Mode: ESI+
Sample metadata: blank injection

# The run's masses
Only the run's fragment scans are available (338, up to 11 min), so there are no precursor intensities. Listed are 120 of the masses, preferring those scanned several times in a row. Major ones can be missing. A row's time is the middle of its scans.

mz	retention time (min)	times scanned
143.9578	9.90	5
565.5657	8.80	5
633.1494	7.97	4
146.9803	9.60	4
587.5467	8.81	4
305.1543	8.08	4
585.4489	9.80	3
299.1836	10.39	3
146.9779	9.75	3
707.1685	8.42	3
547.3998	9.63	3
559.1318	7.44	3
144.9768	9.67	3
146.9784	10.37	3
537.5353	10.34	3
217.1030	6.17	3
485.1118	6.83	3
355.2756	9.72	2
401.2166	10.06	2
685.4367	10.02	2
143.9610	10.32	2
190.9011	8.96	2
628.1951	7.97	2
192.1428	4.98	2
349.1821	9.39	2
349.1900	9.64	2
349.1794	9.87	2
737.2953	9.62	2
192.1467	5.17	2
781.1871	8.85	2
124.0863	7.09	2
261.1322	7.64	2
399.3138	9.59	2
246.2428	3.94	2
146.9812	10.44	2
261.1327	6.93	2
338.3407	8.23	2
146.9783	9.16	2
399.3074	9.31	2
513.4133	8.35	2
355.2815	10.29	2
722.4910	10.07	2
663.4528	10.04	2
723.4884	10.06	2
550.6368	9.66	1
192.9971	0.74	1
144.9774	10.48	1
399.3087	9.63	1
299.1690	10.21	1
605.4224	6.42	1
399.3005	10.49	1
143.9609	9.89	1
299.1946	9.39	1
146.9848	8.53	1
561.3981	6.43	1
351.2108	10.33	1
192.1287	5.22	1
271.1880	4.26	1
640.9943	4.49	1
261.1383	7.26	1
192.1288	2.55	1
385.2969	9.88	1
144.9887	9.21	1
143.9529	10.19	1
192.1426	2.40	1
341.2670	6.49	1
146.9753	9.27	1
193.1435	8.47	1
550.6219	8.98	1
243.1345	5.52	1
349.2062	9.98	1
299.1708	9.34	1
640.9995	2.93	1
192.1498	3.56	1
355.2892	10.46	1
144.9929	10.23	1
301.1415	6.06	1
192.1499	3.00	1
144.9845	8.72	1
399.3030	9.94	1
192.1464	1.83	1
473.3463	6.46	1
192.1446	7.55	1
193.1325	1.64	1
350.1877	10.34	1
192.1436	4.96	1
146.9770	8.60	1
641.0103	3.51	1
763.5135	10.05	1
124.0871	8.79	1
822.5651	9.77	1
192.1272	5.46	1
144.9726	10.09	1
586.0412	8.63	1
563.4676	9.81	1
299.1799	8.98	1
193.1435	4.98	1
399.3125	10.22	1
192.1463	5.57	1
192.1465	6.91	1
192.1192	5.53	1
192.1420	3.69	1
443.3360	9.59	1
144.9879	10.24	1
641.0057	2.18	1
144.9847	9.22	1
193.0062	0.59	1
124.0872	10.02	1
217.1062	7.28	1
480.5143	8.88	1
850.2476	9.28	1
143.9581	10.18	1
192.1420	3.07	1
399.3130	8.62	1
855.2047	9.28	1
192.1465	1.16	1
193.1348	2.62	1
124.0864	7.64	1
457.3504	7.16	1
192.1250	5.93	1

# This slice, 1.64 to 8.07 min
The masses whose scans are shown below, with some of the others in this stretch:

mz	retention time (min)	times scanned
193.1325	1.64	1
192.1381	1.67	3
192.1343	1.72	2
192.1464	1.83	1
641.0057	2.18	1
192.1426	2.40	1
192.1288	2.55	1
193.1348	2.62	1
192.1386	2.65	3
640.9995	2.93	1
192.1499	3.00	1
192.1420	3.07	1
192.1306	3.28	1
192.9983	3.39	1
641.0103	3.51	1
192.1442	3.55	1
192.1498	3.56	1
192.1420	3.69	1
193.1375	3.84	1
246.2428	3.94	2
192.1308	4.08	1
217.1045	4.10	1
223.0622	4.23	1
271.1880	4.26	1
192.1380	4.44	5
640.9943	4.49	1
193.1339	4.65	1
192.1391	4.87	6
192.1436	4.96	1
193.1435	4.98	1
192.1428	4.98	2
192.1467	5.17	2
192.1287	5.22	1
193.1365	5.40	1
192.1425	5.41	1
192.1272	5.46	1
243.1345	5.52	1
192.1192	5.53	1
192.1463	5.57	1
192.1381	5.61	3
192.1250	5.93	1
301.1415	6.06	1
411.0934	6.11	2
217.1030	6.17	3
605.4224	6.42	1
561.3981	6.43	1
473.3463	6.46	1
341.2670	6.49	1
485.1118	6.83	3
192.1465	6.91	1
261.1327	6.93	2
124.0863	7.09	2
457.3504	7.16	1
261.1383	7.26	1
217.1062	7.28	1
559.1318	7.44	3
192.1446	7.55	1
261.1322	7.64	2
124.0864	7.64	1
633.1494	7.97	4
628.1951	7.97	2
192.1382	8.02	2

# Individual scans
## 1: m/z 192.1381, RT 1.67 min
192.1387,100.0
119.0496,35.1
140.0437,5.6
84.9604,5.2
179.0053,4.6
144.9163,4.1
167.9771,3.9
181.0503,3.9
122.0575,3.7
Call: The ion is C12H18NO+. (p = 0.96).
Assigned peaks: 119.0496 = C8H7O+ loss of C4H11N; 192.1387 = C12H18NO+ (precursor)

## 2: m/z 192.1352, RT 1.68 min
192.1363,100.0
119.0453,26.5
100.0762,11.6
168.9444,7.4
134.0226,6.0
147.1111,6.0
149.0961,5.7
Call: Unassigned.

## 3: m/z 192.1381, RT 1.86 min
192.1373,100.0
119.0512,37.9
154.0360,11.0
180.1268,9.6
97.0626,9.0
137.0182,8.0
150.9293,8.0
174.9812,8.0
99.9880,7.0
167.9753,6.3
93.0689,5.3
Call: Best ion formula, uncertain: C12H18NO+.

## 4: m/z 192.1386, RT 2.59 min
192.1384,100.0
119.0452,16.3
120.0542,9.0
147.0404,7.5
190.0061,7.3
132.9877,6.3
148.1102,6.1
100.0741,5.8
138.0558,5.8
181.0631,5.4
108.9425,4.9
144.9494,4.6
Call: Best ion formula, uncertain: C12H18NO+.

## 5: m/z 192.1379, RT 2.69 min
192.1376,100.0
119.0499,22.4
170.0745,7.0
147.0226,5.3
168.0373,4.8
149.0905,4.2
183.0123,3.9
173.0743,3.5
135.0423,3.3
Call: Best ion formula, uncertain: C12H18NO+.

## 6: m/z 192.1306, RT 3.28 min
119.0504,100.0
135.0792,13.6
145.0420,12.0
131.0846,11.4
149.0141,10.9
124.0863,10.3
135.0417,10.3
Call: Unassigned.

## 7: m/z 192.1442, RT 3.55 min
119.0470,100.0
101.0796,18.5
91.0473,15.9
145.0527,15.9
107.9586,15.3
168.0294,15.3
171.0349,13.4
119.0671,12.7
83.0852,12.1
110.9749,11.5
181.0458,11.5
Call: Precursor loses C3H9NO2 to 101.0796.

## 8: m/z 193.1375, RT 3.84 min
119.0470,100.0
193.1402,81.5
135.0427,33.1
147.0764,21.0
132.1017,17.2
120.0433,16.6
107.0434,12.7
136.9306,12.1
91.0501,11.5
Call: Not annotated.

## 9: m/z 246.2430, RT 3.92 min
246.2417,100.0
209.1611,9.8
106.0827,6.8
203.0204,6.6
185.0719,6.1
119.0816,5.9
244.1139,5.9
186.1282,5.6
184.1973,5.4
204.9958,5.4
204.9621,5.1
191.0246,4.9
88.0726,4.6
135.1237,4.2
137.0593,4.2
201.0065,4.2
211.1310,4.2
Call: The ion is C14H32NO2+. A better scan would help confirm this.

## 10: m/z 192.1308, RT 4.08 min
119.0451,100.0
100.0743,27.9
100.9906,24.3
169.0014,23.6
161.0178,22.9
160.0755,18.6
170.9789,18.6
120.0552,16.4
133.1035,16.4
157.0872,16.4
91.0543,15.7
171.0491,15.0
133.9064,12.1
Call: Unassigned.

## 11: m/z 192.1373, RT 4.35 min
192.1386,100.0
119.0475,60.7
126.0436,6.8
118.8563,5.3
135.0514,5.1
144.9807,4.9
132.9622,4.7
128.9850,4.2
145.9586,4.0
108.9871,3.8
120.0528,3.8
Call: Best ion formula, uncertain: C12H18NO+. A better scan would help confirm this.

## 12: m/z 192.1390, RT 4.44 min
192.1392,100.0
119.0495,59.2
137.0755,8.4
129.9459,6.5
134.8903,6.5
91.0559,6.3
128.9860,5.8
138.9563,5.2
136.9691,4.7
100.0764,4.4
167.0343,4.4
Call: Best ion formula, uncertain: C12H18NO+. (p = 0.81).
Assigned peaks: 100.0764 = C5H10NO+ loss of C7H8; 119.0495 = C8H7O+ loss of C4H11N; 192.1392 = C12H18NO+ (precursor)

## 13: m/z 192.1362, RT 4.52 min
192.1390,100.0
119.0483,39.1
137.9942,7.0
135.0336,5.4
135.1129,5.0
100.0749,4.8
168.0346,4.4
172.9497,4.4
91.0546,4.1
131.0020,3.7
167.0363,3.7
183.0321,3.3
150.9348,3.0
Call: Unassigned.

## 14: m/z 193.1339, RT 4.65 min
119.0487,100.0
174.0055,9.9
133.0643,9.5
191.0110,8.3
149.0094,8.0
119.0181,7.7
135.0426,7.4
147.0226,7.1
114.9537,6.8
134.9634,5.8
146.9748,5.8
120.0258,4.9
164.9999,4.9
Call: C11H17N2O+; most likely C11H16N2O as [M+H]+. No structure assigned. (p = 0.71).
Assigned peaks: 119.0487 = C8H7O+ loss of C3H10N2; 133.0643 = C9H9O+ loss of C2H8N2

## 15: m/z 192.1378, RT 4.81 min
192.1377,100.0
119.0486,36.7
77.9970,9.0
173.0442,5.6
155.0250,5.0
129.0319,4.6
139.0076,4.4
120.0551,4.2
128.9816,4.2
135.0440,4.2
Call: [M+H]+ of C12H17NO; best candidate, uncertain: DEET, CCN(CC)C(=O)c1cccc(C)c1. (p = 0.56).
Assigned peaks: 77.9970 = C4NO+ loss of C8H18; 119.0486 = C8H7O+ loss of C4H11N; 192.1377 = C12H18NO+ (precursor)
Candidates for C12H17NO [M+H]+, with the chance of each: DEET, CCN(CC)C(=O)c1cccc(C)c1, p=0.56; other, p=0.44

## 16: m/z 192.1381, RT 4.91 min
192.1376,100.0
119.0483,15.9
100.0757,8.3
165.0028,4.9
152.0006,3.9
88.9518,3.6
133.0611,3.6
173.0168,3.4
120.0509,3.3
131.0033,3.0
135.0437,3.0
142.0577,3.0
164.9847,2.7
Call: Likely DEET, CCN(CC)C(=O)c1cccc(C)c1 (C12H17NO, [M+H]+).

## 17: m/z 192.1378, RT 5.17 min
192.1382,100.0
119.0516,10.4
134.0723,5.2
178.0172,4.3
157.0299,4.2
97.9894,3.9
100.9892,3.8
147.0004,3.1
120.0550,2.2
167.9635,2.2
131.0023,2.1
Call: Best ion formula, uncertain: C12H18NO+.

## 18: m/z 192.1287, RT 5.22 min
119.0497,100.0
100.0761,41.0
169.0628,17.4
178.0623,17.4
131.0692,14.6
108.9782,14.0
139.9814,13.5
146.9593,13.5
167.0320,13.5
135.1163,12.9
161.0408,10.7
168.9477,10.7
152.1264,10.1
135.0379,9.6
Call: No confident match or formula.

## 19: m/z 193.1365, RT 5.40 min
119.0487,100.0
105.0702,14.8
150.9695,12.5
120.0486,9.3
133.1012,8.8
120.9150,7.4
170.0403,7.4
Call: Unknown.

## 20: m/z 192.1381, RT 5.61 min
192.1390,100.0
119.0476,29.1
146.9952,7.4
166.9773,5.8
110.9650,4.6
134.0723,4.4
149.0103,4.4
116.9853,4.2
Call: Best ion formula, uncertain: C12H18NO+.

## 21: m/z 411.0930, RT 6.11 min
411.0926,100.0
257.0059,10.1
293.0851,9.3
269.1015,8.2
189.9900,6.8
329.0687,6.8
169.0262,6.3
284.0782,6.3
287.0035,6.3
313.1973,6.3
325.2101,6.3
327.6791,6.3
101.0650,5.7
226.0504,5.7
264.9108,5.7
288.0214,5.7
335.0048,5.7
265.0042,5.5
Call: Best ion formula, uncertain: C20H15F3N2NaO3+. This ion alone may not settle the call. (p = 0.79).
Assigned peaks: 226.0504 = C13H8NO3+ loss of C7H7F3NNa; 293.0851 = C16H12F2N2Na+ loss of C4H3FO3; 411.0926 = C20H15F3N2NaO3+ (precursor)

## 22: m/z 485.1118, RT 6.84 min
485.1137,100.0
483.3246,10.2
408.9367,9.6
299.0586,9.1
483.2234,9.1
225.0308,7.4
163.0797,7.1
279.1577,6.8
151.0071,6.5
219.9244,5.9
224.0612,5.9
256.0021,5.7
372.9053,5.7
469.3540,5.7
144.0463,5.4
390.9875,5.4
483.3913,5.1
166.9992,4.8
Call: Best ion formula, uncertain: C23H21F3N2NaO3S+. This ion alone may not settle the call.

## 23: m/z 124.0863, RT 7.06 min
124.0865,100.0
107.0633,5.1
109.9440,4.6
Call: The ion is C6H10N3+. A better scan would help confirm this.

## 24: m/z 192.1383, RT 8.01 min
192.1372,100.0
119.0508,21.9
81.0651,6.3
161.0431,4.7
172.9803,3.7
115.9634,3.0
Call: Best ion formula, uncertain: C12H18NO+.

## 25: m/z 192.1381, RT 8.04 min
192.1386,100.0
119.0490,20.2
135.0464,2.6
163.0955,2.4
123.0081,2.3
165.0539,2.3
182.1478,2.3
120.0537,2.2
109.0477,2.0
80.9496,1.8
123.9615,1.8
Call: Best ion formula, uncertain: C12H18NO+. A better scan would help confirm this. (p = 0.88).
Assigned peaks: 119.0490 = C8H7O+ loss of C4H11N; 192.1386 = C12H18NO+ (precursor)

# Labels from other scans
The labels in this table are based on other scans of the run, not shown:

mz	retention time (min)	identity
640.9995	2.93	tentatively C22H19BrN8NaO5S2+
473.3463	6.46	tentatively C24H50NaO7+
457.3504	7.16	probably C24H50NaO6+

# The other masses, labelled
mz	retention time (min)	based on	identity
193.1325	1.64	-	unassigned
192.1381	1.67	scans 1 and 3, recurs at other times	C12H18NO+ (perhaps background, or a peak's tail)
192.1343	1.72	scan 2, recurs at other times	unassigned (perhaps background, or a peak's tail)
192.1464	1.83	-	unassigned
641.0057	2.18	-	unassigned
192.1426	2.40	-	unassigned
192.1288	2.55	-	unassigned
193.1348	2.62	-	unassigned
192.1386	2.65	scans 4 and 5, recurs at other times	tentatively C12H18NO+ (perhaps background, or a peak's tail)
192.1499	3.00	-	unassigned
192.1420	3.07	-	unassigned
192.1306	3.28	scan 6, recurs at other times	unassigned (perhaps background, or a peak's tail)
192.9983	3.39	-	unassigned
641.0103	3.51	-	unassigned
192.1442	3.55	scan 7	unassigned
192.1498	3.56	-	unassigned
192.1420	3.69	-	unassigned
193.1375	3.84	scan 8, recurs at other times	unassigned (perhaps background, or a peak's tail)
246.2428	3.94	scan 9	probably C14H32NO2+
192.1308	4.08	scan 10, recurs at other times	unassigned (perhaps background, or a peak's tail)
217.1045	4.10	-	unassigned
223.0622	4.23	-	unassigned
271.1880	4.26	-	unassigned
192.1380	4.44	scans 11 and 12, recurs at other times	tentatively C12H18NO+ (perhaps background, or a peak's tail)
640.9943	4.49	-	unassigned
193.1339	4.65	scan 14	probably C11H16N2O [M+H]+
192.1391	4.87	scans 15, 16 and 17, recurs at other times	likely DEET, C12H17NO [M+H]+ (perhaps background, or a peak's tail)
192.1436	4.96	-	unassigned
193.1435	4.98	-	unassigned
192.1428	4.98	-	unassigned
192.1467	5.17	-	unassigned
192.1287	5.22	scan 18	unassigned
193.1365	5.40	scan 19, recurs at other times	unassigned (perhaps background, or a peak's tail)
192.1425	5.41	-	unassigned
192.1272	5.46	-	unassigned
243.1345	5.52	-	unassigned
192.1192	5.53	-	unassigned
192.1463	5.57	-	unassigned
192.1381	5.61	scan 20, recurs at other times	tentatively C12H18NO+ (perhaps background, or a peak's tail)
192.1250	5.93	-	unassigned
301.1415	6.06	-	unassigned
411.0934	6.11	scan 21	tentatively C20H15F3N2NaO3+
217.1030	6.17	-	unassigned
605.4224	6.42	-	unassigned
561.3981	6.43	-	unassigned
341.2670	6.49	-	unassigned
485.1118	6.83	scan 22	tentatively C23H21F3N2NaO3S+
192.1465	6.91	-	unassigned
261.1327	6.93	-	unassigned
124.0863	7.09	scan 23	probably C6H10N3+
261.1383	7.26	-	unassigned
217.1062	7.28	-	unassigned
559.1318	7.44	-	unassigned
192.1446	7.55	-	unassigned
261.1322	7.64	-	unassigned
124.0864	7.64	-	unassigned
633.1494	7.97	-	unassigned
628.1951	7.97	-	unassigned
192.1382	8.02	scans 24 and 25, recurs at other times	tentatively C12H18NO+ (perhaps background, or a peak's tail)